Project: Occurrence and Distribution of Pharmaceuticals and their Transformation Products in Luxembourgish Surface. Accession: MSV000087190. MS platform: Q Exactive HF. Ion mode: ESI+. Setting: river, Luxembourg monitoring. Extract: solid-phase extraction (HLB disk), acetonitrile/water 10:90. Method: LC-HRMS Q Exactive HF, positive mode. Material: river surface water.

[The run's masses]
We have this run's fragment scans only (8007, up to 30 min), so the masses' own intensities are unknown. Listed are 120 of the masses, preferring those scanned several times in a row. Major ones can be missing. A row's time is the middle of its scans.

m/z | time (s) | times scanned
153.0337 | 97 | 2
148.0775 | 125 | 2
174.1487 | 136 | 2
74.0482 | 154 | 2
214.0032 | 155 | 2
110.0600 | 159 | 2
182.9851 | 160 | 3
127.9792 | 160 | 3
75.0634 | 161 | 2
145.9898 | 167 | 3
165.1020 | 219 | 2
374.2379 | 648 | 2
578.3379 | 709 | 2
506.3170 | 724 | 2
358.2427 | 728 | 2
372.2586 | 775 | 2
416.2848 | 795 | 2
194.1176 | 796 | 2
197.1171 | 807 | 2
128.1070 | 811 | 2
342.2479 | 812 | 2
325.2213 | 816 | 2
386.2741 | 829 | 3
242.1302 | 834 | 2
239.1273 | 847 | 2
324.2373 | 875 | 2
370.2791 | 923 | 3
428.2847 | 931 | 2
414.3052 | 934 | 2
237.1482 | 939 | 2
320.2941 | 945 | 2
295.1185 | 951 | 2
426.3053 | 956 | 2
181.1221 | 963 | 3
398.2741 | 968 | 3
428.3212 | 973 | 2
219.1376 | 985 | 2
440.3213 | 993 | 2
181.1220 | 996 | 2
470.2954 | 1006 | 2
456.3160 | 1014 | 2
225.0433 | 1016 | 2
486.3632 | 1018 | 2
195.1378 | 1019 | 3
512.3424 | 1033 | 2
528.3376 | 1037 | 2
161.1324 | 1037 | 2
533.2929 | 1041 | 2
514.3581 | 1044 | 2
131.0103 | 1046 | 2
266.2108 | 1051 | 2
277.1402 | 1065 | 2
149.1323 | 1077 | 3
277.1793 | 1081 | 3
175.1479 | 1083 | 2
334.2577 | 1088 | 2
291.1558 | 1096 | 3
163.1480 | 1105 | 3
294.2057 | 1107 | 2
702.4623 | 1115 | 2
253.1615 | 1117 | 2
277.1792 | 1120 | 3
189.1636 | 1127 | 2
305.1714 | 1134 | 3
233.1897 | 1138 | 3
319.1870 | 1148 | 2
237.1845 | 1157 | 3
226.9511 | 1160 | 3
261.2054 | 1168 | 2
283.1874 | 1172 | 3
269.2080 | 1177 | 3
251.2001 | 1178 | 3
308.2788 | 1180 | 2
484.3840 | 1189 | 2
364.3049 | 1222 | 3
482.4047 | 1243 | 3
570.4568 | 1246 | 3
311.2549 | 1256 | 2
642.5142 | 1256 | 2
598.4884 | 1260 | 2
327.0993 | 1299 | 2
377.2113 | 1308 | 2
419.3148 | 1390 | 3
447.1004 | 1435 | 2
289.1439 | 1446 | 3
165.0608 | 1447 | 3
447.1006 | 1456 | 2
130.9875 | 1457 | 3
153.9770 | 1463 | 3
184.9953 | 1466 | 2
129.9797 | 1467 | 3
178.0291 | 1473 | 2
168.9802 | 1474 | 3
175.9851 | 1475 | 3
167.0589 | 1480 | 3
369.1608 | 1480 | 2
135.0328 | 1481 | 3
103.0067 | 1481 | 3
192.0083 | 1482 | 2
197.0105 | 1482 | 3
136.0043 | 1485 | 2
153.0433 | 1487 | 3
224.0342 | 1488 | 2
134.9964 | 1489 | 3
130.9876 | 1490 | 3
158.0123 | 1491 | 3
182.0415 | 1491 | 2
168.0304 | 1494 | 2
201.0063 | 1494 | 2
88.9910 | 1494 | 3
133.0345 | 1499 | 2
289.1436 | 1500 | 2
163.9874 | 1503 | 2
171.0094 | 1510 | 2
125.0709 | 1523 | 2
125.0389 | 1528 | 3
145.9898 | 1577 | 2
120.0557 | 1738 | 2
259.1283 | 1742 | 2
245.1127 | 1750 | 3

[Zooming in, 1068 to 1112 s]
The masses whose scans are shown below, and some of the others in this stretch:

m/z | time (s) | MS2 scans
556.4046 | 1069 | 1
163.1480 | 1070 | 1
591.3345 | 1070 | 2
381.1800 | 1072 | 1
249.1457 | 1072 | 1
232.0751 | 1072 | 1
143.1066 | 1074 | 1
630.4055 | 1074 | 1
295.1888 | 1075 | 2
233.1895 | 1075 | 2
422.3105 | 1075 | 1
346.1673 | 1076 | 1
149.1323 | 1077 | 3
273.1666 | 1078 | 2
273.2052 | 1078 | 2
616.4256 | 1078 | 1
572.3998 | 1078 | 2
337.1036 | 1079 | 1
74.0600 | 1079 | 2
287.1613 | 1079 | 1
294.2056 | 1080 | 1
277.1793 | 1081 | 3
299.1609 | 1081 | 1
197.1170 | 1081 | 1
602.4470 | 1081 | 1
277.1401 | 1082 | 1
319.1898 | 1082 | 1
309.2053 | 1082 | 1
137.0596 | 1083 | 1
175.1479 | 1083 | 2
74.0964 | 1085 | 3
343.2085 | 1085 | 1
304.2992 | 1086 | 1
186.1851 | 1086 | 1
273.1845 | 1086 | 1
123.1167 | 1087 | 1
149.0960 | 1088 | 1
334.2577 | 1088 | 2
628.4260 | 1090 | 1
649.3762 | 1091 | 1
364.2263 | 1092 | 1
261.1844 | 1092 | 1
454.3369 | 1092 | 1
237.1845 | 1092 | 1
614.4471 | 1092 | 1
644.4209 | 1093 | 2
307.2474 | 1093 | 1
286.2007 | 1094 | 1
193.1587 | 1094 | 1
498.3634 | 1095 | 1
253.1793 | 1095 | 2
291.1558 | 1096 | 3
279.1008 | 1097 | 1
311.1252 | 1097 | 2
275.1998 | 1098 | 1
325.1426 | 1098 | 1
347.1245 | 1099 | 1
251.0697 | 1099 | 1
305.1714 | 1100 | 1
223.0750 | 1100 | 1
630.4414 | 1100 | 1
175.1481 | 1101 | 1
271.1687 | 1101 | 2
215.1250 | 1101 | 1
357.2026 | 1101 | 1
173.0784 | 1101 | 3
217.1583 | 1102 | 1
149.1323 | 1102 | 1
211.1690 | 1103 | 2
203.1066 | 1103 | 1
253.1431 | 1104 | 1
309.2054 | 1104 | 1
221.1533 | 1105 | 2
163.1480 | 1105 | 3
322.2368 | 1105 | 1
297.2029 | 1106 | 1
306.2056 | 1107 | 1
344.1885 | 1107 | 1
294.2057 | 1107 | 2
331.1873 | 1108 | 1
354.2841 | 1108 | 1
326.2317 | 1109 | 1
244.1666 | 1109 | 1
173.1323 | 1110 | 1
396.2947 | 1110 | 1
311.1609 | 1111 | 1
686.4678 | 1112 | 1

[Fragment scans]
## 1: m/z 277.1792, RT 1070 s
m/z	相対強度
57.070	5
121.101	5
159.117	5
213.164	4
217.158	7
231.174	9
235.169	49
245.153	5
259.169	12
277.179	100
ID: The ion is C17H25O3+. Confidence 0.99.
Peak formulas, by exact mass:
  m/z 57.070 C4H9+
  m/z 121.101 C9H13+ (C8H12O3 lost)
  m/z 159.117 C12H15+ (C5H10O3 lost)
  m/z 213.164 C16H21+ (CH2O2 + H2O lost)
  m/z 217.158 C15H21O+ (C2H4O2 lost)
  m/z 231.174 C16H23O+ (CH2O2 lost)
  m/z 235.169 C15H23O2+ (C2H2O lost)
  m/z 245.153 C16H21O2+ (CH4O lost)
  m/z 259.169 C17H23O2+ (H2O lost)
  m/z 277.179 C17H25O3+ (precursor)

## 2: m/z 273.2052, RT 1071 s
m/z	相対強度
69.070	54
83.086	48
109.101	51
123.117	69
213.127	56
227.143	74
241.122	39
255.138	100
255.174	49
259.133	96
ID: Fragments with one fitting formula: 123.117 C9H15+, 109.101 C8H13+, 83.086 C6H11+, 69.070 C5H9+.

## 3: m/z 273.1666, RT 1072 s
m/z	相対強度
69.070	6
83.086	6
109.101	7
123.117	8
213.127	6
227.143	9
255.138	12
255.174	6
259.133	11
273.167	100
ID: Fragments with one fitting formula: 123.117 C9H15+, 109.101 C8H13+, 83.086 C6H11+, 69.070 C5H9+.

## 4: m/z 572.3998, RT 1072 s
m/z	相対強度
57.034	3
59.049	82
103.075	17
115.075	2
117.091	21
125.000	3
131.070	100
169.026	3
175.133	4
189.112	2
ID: Likely formula C27H54O11 ([M+NH4]+, ion C27H58NO11+). Confidence 0.99.
Peak formulas, by exact mass:
  m/z 59.049 C3H7O+
  m/z 103.075 C5H11O2+
  m/z 117.091 C6H13O2+
  m/z 131.070 C6H11O3+
  m/z 175.133 C9H19O3+
Structure candidates for C27H54O11 [M+NH4]+, most likely first:
  CC(O)COC(C)COC(C)COC(C)COC(C)COC(C)COC(C)COC(C)COC(C)C(=O)O (in silico) (0.10)
  CC(O)COC(C)COC(C)COC(C)C(=O)OC(C)COC(C)COC(C)COC(C)COC(C)CO (0.08)
  CC(O)COC(C)COC(C)COC(C)COC(C)COC(C)COC(C)COC(C)COCCC(=O)O (0.07)
  not listed (0.75)

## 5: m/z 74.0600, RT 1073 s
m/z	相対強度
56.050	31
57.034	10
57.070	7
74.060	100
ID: Best ion formula, uncertain: C3H8NO+. Confidence 0.89.
Peak formulas, by exact mass:
  m/z 56.050 C3H6N+ (H2O lost)
  m/z 57.034 C3H5O+ (NH3 lost)
  m/z 74.060 C3H8NO+ (precursor)
Structure candidates for C3H7NO [M+H]+, most likely first:
  2-aminoprop-2-en-1-ol, C=C(N)CO (0.15)
  N-Methylacetamide, CNC(C)=O (0.11)
  Propanamide, CCC(N)=O (0.09)
  3-aminoprop-2-en-1-ol, NC=CCO (0.08)
  Aminoacetone, CC(=O)CN (0.07)
  not listed (0.50)

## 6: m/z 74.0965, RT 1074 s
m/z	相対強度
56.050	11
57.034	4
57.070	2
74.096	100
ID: The ion is C4H12N+.

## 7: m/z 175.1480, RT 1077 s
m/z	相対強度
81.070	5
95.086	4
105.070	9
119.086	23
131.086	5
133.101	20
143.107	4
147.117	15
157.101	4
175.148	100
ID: The ion is C13H19+. Confidence 1.00.
Peak formulas, by exact mass:
  m/z 81.070 C6H9+ (C7H10 lost)
  m/z 95.086 C7H11+ (C6H8 lost)
  m/z 105.070 C8H9+ (C5H10 lost)
  m/z 119.086 C9H11+ (C4H8 lost)
  m/z 131.086 C10H11+ (C3H8 lost)
  m/z 133.101 C10H13+ (C3H6 lost)
  m/z 147.117 C11H15+ (C2H4 lost)
  m/z 175.148 C13H19+ (precursor)
Structure candidates for C13H20O [M+H-H2O]+, most likely first:
  2,5,5-trimethyl-1,3,6,7-tetrahydronaphthalen-2-ol, CC1(O)CC=C2C(=CCCC2(C)C)C1 (0.12)
  CC1=CC2=CC(O)CC(C)(C)C2CC1 (in silico) (0.03)
  not listed (0.85)

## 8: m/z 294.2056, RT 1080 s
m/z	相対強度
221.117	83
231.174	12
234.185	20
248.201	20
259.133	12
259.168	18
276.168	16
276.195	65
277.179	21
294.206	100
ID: The ion is C17H28NO3+. Confidence 1.00.
Peak formulas, by exact mass:
  m/z 221.117 C13H17O3+ (C4H11N lost)
  m/z 231.174 C16H23O+ (CH5NO2 lost)
  m/z 234.185 C15H24NO+ (C2H4O2 lost)
  m/z 248.201 C16H26NO+ (CH2O2 lost)
  m/z 259.168 C17H23O2+ (H2O + NH3 lost)
  m/z 276.195 C17H26NO2+ (H2O lost)
  m/z 277.179 C17H25O3+ (NH3 lost)
  m/z 294.206 C17H28NO3+ (precursor)

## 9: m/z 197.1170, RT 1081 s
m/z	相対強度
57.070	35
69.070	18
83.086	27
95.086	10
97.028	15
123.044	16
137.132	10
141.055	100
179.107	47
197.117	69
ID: The ion is C11H17O3+. Confidence 1.00.
Peak formulas, by exact mass:
  m/z 57.070 C4H9+ (C7H8O3 lost)
  m/z 69.070 C5H9+ (C6H8O3 lost)
  m/z 83.086 C6H11+ (C5H6O3 lost)
  m/z 95.086 C7H11+ (C4H6O3 lost)
  m/z 97.028 C5H5O2+ (C6H12O lost)
  m/z 123.044 C7H7O2+ (C4H10O lost)
  m/z 141.055 C7H9O3+ (C4H8 lost)
  m/z 179.107 C11H15O2+ (H2O lost)
  m/z 197.117 C11H17O3+ (precursor)

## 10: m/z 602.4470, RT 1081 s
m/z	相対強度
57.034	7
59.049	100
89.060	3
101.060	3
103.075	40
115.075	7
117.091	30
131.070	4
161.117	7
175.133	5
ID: Likely formula C29H60O11 ([M+NH4]+, ion C29H64NO11+). Confidence 0.91. Likely class: Organooxygen compounds.
Peak formulas, by exact mass:
  m/z 57.034 C3H5O+
  m/z 59.049 C3H7O+
  m/z 103.075 C5H11O2+
  m/z 115.075 C6H11O2+
  m/z 117.091 C6H13O2+
  m/z 161.117 C8H17O3+
  m/z 175.133 C9H19O3+
Structure candidates for C29H60O11 [M+NH4]+, most likely first:
  CC(O)COC(C)COC(C)COC(C)COC(C)COC(C)COC(C)COC(C)COC(C)COCCO (in silico) (0.13)
  CC(CO)OCC(C)OCC(C)OCC(C)OCC(C)OCC(C)OCC(C)OCC(C)OCC(C)OCCO (in silico) (0.09)
  CCOCC(O)COC(C)COC(C)COC(C)COC(C)COC(C)COC(C)COC(C)COC(C)CO (0.04)
  not listed (0.74)

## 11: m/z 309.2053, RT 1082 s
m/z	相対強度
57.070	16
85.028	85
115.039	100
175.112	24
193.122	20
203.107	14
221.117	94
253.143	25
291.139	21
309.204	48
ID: The ion is C18H29O4+. Confidence 0.99.
Peak formulas, by exact mass:
  m/z 57.070 C4H9+
  m/z 85.028 C4H5O2+
  m/z 115.039 C5H7O3+ (C13H22O lost)
  m/z 175.112 C12H15O+ (C6H14O3 lost)
  m/z 193.122 C12H17O2+ (C6H12O2 lost)
  m/z 221.117 C13H17O3+ (C5H12O lost)
  m/z 253.143 C14H21O4+ (C4H8 lost)
  m/z 309.204 C18H29O4+ (precursor)

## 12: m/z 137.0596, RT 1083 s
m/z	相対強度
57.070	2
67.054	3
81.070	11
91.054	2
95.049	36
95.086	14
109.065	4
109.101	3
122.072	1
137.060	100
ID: The ion is C8H9O2+. Confidence 1.00.
Peak formulas, by exact mass:
  m/z 67.054 C5H7+ (C3H2O2 lost)
  m/z 81.070 C6H9+ (C2O2 lost)
  m/z 91.054 C7H7+ (CH2O2 lost)
  m/z 95.049 C6H7O+ (C2H2O lost)
  m/z 109.065 C7H9O+ (CO lost)
  m/z 137.060 C8H9O2+ (precursor)

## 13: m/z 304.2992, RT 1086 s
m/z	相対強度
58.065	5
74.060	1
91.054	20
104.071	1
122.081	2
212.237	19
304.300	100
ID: Benzododecinium, CCCCCCCCCCCC[N+](C)(C)Cc1ccccc1 or a close isomer (C21H38N, [M]+). Confidence 0.96. Likely class: Benzene and substituted derivatives.
Peak formulas, by exact mass:
  m/z 58.065 C3H8N+
  m/z 91.054 C7H7+
  m/z 212.237 C14H30N+ (C7H8 lost)
  m/z 304.300 C21H38N+ (precursor)

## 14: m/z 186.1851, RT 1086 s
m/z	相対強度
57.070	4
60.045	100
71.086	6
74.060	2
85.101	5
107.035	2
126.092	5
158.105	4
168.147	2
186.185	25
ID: Likely formula C11H23NO ([M+H]+, ion C11H24NO+). Confidence 0.99.
Peak formulas, by exact mass:
  m/z 60.045 C2H6NO+ (C9H18 lost)
  m/z 71.086 C5H11+ (C6H13NO lost)
  m/z 85.101 C6H13+ (C5H11NO lost)
  m/z 186.185 C11H24NO+ (precursor)

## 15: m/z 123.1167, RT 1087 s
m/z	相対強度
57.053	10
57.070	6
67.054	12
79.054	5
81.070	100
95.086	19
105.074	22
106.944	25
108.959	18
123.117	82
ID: The ion is C9H15+. Confidence 0.99.
Peak formulas, by exact mass:
  m/z 57.070 C4H9+ (C5H6 lost)
  m/z 67.054 C5H7+ (C4H8 lost)
  m/z 79.054 C6H7+ (C3H8 lost)
  m/z 81.070 C6H9+ (C3H6 lost)
  m/z 95.086 C7H11+ (C2H4 lost)
  m/z 123.117 C9H15+ (precursor)

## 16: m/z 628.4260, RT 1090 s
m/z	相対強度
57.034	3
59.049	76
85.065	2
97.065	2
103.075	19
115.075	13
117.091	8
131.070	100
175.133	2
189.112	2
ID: Likely formula C30H58O12 ([M+NH4]+, ion C30H62NO12+). Confidence 0.98.
Peak formulas, by exact mass:
  m/z 59.049 C3H7O+
  m/z 103.075 C5H11O2+
  m/z 115.075 C6H11O2+
  m/z 117.091 C6H13O2+
  m/z 131.070 C6H11O3+

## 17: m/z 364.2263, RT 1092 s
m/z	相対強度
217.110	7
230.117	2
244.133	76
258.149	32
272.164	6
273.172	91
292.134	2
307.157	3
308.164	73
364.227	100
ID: Likely formula C24H29NO2 ([M+H]+, ion C24H30NO2+). Confidence 0.76.
Peak formulas, by exact mass:
  m/z 244.133 C15H18NO2+ (C9H12 lost)
  m/z 258.149 C16H20NO2+ (C8H10 lost)
  m/z 272.164 C17H22NO2+ (C7H8 lost)
  m/z 273.172 C17H23NO2+•
  m/z 308.164 C20H22NO2+ (C4H8 lost)
  m/z 364.227 C24H30NO2+ (precursor)

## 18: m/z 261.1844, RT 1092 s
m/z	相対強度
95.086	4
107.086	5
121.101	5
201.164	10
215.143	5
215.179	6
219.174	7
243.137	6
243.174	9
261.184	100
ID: The ion is C17H25O2+. Confidence 0.99.
Peak formulas, by exact mass:
  m/z 95.086 C7H11+ (C10H14O2 lost)
  m/z 107.086 C8H11+ (C9H14O2 lost)
  m/z 121.101 C9H13+ (C8H12O2 lost)
  m/z 201.164 C15H21+ (C2H4O2 lost)
  m/z 215.143 C15H19O+ (C2H6O lost)
  m/z 215.179 C16H23+ (CH2O2 lost)
  m/z 219.174 C15H23O+ (C2H2O lost)
  m/z 243.174 C17H23O+ (H2O lost)
  m/z 261.184 C17H25O2+ (precursor)

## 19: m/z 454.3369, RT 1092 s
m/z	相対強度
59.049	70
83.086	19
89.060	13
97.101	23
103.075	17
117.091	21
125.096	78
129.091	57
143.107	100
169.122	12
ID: Likely formula C22H44O8 ([M+NH4]+, ion C22H48NO8+). Confidence 0.94.
Peak formulas, by exact mass:
  m/z 59.049 C3H7O+
  m/z 83.086 C6H11+
  m/z 89.060 C4H9O2+
  m/z 97.101 C7H13+
  m/z 103.075 C5H11O2+
  m/z 117.091 C6H13O2+
  m/z 125.096 C8H13O+
  m/z 129.091 C7H13O2+
  m/z 143.107 C8H15O2+
  m/z 169.122 C10H17O2+

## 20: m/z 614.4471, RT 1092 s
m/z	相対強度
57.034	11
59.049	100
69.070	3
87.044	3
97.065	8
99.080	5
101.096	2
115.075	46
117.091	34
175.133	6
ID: Likely formula C30H60O11 ([M+NH4]+, ion C30H64NO11+). Confidence 0.96. Likely class: Organooxygen compounds.
Peak formulas, by exact mass:
  m/z 57.034 C3H5O+
  m/z 59.049 C3H7O+
  m/z 97.065 C6H9O+
  m/z 99.080 C6H11O+
  m/z 115.075 C6H11O2+
  m/z 117.091 C6H13O2+
  m/z 175.133 C9H19O3+
Structure candidates for C30H60O11 [M+NH4]+, most likely first:
  CC(O)COC(C)COC(C)COC(C)COC(C)COC(C)COC(C)COC(C)COC(C)COCC1CO1 (in silico) (0.16)
  CC(CO)OCC(C)OCC(C)OCC(C)OCC(C)OCC(C)OCC(C)OCC(C)OCC(C)OCC1CO1 (in silico) (0.06)
  not listed (0.78)

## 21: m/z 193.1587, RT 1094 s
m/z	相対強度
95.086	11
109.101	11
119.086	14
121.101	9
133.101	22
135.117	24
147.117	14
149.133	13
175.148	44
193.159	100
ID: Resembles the [M+H]+ spectrum of b-Caryophyllene oxide (C=C1CCC2OC2(C)CCC2C1CC2(C)C, m/z 221.1900); the precursor differs by -C2H4. So [M+H]+ of C13H20O. The scaffold is a hypothesis.
Peak formulas, by exact mass:
  m/z 95.086 C7H11+ (C6H10O lost)
  m/z 109.101 C8H13+ (C5H8O lost)
  m/z 119.086 C9H11+ (C4H10O lost)
  m/z 121.101 C9H13+ (C4H8O lost)
  m/z 133.101 C10H13+ (C3H8O lost)
  m/z 135.117 C10H15+ (C3H6O lost)
  m/z 147.117 C11H15+ (C2H6O lost)
  m/z 149.133 C11H17+ (C2H4O lost)
  m/z 175.148 C13H19+ (H2O lost)
  m/z 193.159 C13H21O+ (precursor)

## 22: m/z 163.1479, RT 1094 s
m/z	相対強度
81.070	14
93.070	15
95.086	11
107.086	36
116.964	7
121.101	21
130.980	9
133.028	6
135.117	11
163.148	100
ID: The ion is C12H19+. Confidence 1.00.
Peak formulas, by exact mass:
  m/z 81.070 C6H9+ (C6H10 lost)
  m/z 93.070 C7H9+ (C5H10 lost)
  m/z 95.086 C7H11+ (C5H8 lost)
  m/z 107.086 C8H11+ (C4H8 lost)
  m/z 121.101 C9H13+ (C3H6 lost)
  m/z 135.117 C10H15+ (C2H4 lost)
  m/z 163.148 C12H19+ (precursor)

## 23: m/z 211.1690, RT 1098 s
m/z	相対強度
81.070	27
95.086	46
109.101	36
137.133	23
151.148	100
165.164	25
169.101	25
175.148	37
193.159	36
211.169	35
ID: The ion is C13H23O2+. Confidence 1.00.
Peak formulas, by exact mass:
  m/z 81.070 C6H9+ (C7H14O2 lost)
  m/z 95.086 C7H11+ (C6H12O2 lost)
  m/z 109.101 C8H13+ (C5H10O2 lost)
  m/z 137.133 C10H17+ (C3H6O2 lost)
  m/z 151.148 C11H19+ (C2H4O2 lost)
  m/z 165.164 C12H21+ (CH2O2 lost)
  m/z 175.148 C13H19+ (2 H2O lost)
  m/z 193.159 C13H21O+ (H2O lost)
  m/z 211.169 C13H23O2+ (precursor)

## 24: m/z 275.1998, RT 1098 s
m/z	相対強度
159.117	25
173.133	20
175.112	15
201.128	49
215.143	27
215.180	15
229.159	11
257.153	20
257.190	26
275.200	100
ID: The ion is C18H27O2+. Confidence 1.00.
Peak formulas, by exact mass:
  m/z 159.117 C12H15+ (C6H12O2 lost)
  m/z 173.133 C13H17+ (C5H10O2 lost)
  m/z 175.112 C12H15O+ (C6H12O lost)
  m/z 201.128 C14H17O+ (C4H10O lost)
  m/z 215.143 C15H19O+ (C3H8O lost)
  m/z 215.180 C16H23+ (C2H4O2 lost)
  m/z 229.159 C16H21O+ (C2H6O lost)
  m/z 257.190 C18H25O+ (H2O lost)
  m/z 275.200 C18H27O2+ (precursor)

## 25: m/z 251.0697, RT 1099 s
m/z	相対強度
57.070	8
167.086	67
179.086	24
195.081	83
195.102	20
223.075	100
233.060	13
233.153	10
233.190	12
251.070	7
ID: Likely formula C16H10O3 ([M+H]+, ion C16H11O3+). Confidence 0.94.
Peak formulas, by exact mass:
  m/z 167.086 C13H11+ (C3O3 lost)
  m/z 179.086 C14H11+ (C2O3 lost)
  m/z 195.081 C14H11O+ (C2O2 lost)
  m/z 223.075 C15H11O2+ (CO lost)
  m/z 233.060 C16H9O2+ (H2O lost)
  m/z 251.070 C16H11O3+ (precursor)

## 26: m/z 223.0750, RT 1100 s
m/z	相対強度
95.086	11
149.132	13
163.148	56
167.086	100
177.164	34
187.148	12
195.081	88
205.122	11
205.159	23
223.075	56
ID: The ion is C15H11O2+. Confidence 1.00.
Peak formulas, by exact mass:
  m/z 167.086 C13H11+ (C2O2 lost)
  m/z 195.081 C14H11O+ (CO lost)
  m/z 223.075 C15H11O2+ (precursor)

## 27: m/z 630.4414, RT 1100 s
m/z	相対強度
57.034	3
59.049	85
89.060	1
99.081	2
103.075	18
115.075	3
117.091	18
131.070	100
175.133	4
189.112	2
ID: Likely formula C30H60O12 ([M+NH4]+, ion C30H64NO12+). Confidence 0.96.
Peak formulas, by exact mass:
  m/z 59.049 C3H7O+
  m/z 103.075 C5H11O2+
  m/z 117.091 C6H13O2+
  m/z 131.070 C6H11O3+
  m/z 175.133 C9H19O3+
Structure candidates for C30H60O12 [M+NH4]+, most likely first:
  CC(O)COC(C)COC(C)COC(C)COC(C)COC(C)COC(C)COC(C)COC(C)COC(C)C(=O)O (in silico) (0.11)
  CC(O)COC(C)COC(C)COC(C)COC(C)COC(C)COC(C)COC(C)COC(C)COCCC(=O)O (0.04)
  not listed (0.85)

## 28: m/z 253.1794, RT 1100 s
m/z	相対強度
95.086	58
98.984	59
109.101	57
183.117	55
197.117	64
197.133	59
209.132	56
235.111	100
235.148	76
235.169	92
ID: The ion is C15H25O3+. Confidence 0.96.
Peak formulas, by exact mass:
  m/z 95.086 C7H11+ (C8H14O3 lost)
  m/z 109.101 C8H13+ (C7H12O3 lost)
  m/z 183.117 C14H15+
  m/z 197.117 C11H17O3+ (C4H8 lost)
  m/z 235.169 C15H23O2+ (H2O lost)

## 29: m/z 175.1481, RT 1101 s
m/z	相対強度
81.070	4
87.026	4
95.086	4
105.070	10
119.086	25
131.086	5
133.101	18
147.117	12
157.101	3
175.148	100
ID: The ion is C13H19+. Confidence 1.00.
Peak formulas, by exact mass:
  m/z 81.070 C6H9+ (C7H10 lost)
  m/z 95.086 C7H11+ (C6H8 lost)
  m/z 105.070 C8H9+ (C5H10 lost)
  m/z 119.086 C9H11+ (C4H8 lost)
  m/z 131.086 C10H11+ (C3H8 lost)
  m/z 133.101 C10H13+ (C3H6 lost)
  m/z 147.117 C11H15+ (C2H4 lost)
  m/z 175.148 C13H19+ (precursor)
Structure candidates for C13H20O [M+H-H2O]+, most likely first:
  2,5,5-trimethyl-1,3,6,7-tetrahydronaphthalen-2-ol, CC1(O)CC=C2C(=CCCC2(C)C)C1 (0.12)
  CC1=CC2=CC(O)CC(C)(C)C2CC1 (in silico) (0.03)
  not listed (0.85)

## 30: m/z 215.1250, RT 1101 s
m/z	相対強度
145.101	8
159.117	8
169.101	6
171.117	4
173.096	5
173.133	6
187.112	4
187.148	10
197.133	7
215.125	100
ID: Unassigned.

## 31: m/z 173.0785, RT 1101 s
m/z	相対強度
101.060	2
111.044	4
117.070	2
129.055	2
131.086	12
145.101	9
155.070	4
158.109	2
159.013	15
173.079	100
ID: No confident match or formula.

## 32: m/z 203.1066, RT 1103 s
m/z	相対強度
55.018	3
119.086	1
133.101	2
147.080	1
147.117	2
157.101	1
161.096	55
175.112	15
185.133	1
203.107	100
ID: The ion is C13H15O2+. Confidence 1.00.
Peak formulas, by exact mass:
  m/z 55.018 C3H3O+ (C10H12O lost)
  m/z 161.096 C11H13O+ (C2H2O lost)
  m/z 175.112 C12H15O+ (CO lost)
  m/z 203.107 C13H15O2+ (precursor)

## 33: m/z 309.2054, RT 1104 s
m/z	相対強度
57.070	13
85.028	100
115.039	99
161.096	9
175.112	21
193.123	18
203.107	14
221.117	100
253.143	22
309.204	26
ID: The ion is C18H29O4+. Confidence 0.97.
Peak formulas, by exact mass:
  m/z 57.070 C4H9+
  m/z 85.028 C4H5O2+
  m/z 115.039 C5H7O3+ (C13H22O lost)
  m/z 161.096 C11H13O+ (C7H16O3 lost)
  m/z 175.112 C12H15O+ (C6H14O3 lost)
  m/z 193.123 C12H17O2+ (C6H12O2 lost)
  m/z 221.117 C13H17O3+ (C5H12O lost)
  m/z 253.143 C14H21O4+ (C4H8 lost)
  m/z 309.204 C18H29O4+ (precursor)

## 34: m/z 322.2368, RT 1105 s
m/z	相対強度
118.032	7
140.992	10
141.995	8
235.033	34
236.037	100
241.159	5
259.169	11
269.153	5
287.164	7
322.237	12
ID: Best ion formula, uncertain: C19H32NO3+. Much of the strong signal is not assigned to this ion.

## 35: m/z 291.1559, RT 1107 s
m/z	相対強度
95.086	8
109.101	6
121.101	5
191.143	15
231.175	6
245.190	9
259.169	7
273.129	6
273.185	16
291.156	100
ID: Best ion formula, uncertain: C15H24NaO4+. Another ion of the same compound would help confirm this. Confidence 0.89.
Peak formulas, by exact mass:
  m/z 95.086 C7H11+ (C8H13NaO4 lost)
  m/z 109.101 C8H13+ (C7H11NaO4 lost)
  m/z 121.101 C9H13+ (C6H11NaO4 lost)
  m/z 191.143 C13H19O+ (C2H5NaO3 lost)
  m/z 291.156 C15H24NaO4+ (precursor)

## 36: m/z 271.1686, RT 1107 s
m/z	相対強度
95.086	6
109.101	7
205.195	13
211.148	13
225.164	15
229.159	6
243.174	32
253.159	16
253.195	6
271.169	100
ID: The ion is C18H23O2+. Confidence 0.99.
Peak formulas, by exact mass:
  m/z 95.086 C7H11+ (C11H12O2 lost)
  m/z 109.101 C8H13+ (C10H10O2 lost)
  m/z 211.148 C16H19+ (C2H4O2 lost)
  m/z 225.164 C17H21+ (CH2O2 lost)
  m/z 229.159 C16H21O+ (C2H2O lost)
  m/z 243.174 C17H23O+ (CO lost)
  m/z 253.159 C18H21O+ (H2O lost)
  m/z 271.169 C18H23O2+ (precursor)

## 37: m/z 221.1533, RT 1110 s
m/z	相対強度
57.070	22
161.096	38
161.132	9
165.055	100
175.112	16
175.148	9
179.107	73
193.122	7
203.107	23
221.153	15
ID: Likely formula C14H20O2 ([M+H]+, ion C14H21O2+). Confidence 0.74.
Peak formulas, by exact mass:
  m/z 57.070 C4H9+ (C10H12O2 lost)
  m/z 161.096 C11H13O+ (C3H8O lost)
  m/z 161.132 C12H17+ (C2H4O2 lost)
  m/z 175.112 C12H15O+ (C2H6O lost)
  m/z 175.148 C13H19+ (CH2O2 lost)
  m/z 179.107 C11H15O2+ (C3H6 lost)
  m/z 193.122 C12H17O2+ (C2H4 lost)
  m/z 221.153 C14H21O2+ (precursor)

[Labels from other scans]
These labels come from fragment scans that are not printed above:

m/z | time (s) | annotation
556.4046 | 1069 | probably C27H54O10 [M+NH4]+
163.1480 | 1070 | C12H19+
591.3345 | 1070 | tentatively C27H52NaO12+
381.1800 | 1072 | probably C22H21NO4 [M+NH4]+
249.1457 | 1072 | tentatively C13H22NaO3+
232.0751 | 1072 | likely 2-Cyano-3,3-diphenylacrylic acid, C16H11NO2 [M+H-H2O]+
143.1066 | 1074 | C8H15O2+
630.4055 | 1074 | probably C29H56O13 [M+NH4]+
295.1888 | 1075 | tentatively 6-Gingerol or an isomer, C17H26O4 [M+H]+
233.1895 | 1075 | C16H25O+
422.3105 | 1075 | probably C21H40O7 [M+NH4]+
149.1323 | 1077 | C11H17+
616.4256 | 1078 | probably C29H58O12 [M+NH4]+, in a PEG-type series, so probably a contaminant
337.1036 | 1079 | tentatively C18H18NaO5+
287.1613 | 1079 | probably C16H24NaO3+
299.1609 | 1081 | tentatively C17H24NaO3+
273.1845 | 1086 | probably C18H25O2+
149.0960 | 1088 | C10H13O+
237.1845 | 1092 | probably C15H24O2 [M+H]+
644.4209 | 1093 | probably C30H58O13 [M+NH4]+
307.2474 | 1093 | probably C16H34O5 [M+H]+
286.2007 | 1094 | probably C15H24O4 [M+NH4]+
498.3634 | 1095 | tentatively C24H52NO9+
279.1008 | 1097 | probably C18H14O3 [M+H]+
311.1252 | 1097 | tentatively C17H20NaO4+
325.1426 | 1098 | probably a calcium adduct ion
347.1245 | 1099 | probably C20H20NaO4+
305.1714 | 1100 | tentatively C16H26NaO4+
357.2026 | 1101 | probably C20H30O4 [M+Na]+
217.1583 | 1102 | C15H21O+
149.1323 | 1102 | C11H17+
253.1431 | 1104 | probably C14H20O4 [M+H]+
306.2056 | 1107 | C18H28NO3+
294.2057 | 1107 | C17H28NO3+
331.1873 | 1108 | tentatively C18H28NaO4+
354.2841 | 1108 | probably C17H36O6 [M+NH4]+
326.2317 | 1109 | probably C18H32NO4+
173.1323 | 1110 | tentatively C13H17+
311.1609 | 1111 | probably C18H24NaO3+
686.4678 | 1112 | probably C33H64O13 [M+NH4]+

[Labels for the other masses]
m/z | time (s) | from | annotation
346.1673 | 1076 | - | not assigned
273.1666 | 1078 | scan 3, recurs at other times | not assigned (perhaps background, or a peak's tail)
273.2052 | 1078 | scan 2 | not assigned
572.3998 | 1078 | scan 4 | probably C27H54O11 [M+NH4]+, in a PEG-type series, so probably a contaminant
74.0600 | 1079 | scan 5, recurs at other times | tentatively C3H8NO+ (perhaps background, or a peak's tail)
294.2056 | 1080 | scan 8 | C17H28NO3+
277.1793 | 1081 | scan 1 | C17H25O3+
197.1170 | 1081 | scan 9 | C11H17O3+
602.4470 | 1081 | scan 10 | probably C29H60O11 [M+NH4]+
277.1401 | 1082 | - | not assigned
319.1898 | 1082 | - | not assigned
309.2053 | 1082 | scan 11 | C18H29O4+
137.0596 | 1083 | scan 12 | C8H9O2+
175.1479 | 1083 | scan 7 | C13H19+
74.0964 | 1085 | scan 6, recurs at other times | probably C4H12N+ (perhaps background, or a peak's tail)
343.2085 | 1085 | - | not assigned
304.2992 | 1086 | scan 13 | Benzododecinium or an isomer, C21H38N [M]+, usually a lab contaminant
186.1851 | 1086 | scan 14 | probably C11H23NO [M+H]+
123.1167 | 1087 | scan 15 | C9H15+
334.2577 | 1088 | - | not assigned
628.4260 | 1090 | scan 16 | probably C30H58O12 [M+NH4]+
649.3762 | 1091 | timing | probably [M+Na]+ of the molecule that gives 644.4209 (C30H58O13)
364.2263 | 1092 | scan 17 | probably C24H29NO2 [M+H]+
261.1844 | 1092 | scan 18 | C17H25O2+
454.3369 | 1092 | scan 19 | probably C22H44O8 [M+NH4]+
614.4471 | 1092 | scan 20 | probably C30H60O11 [M+NH4]+
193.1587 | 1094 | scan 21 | probably C13H20O [M+H]+
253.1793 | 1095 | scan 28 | C15H25O3+
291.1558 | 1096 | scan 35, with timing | probably [M+Na]+ of the molecule that gives 286.2007 (C15H24O4)
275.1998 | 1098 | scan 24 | C18H27O2+
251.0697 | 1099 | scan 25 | probably C16H10O3 [M+H]+
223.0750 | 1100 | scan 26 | C15H11O2+
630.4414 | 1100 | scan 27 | probably C30H60O12 [M+NH4]+
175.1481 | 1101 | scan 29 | C13H19+
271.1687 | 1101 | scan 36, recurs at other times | C18H23O2+ (perhaps background, or a peak's tail)
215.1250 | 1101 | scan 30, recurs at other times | not assigned (perhaps background, or a peak's tail)
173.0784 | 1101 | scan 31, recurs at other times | not assigned (perhaps background, or a peak's tail)
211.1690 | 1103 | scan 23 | C13H23O2+
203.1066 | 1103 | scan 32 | C13H15O2+
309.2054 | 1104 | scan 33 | C18H29O4+
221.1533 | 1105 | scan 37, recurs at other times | probably C14H20O2 [M+H]+ (perhaps background, or a peak's tail)
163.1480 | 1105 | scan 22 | C12H19+
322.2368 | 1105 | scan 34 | tentatively C19H32NO3+ (the spectrum may be mixed)
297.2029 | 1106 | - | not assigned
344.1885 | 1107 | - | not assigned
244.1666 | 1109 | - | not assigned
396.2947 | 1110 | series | likely a PEG-type polymer or detergent, one of a series with steps of C2H4O

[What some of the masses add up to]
- At 1093 s, 2 masses probably come from one molecule, C30H58O13: 644.4209 [M+NH4]+ and 649.3762 [M+Na]+.
- At 1094 s, 2 masses probably come from one molecule, C15H24O4: 286.2007 [M+NH4]+ and 291.1558 [M+Na]+.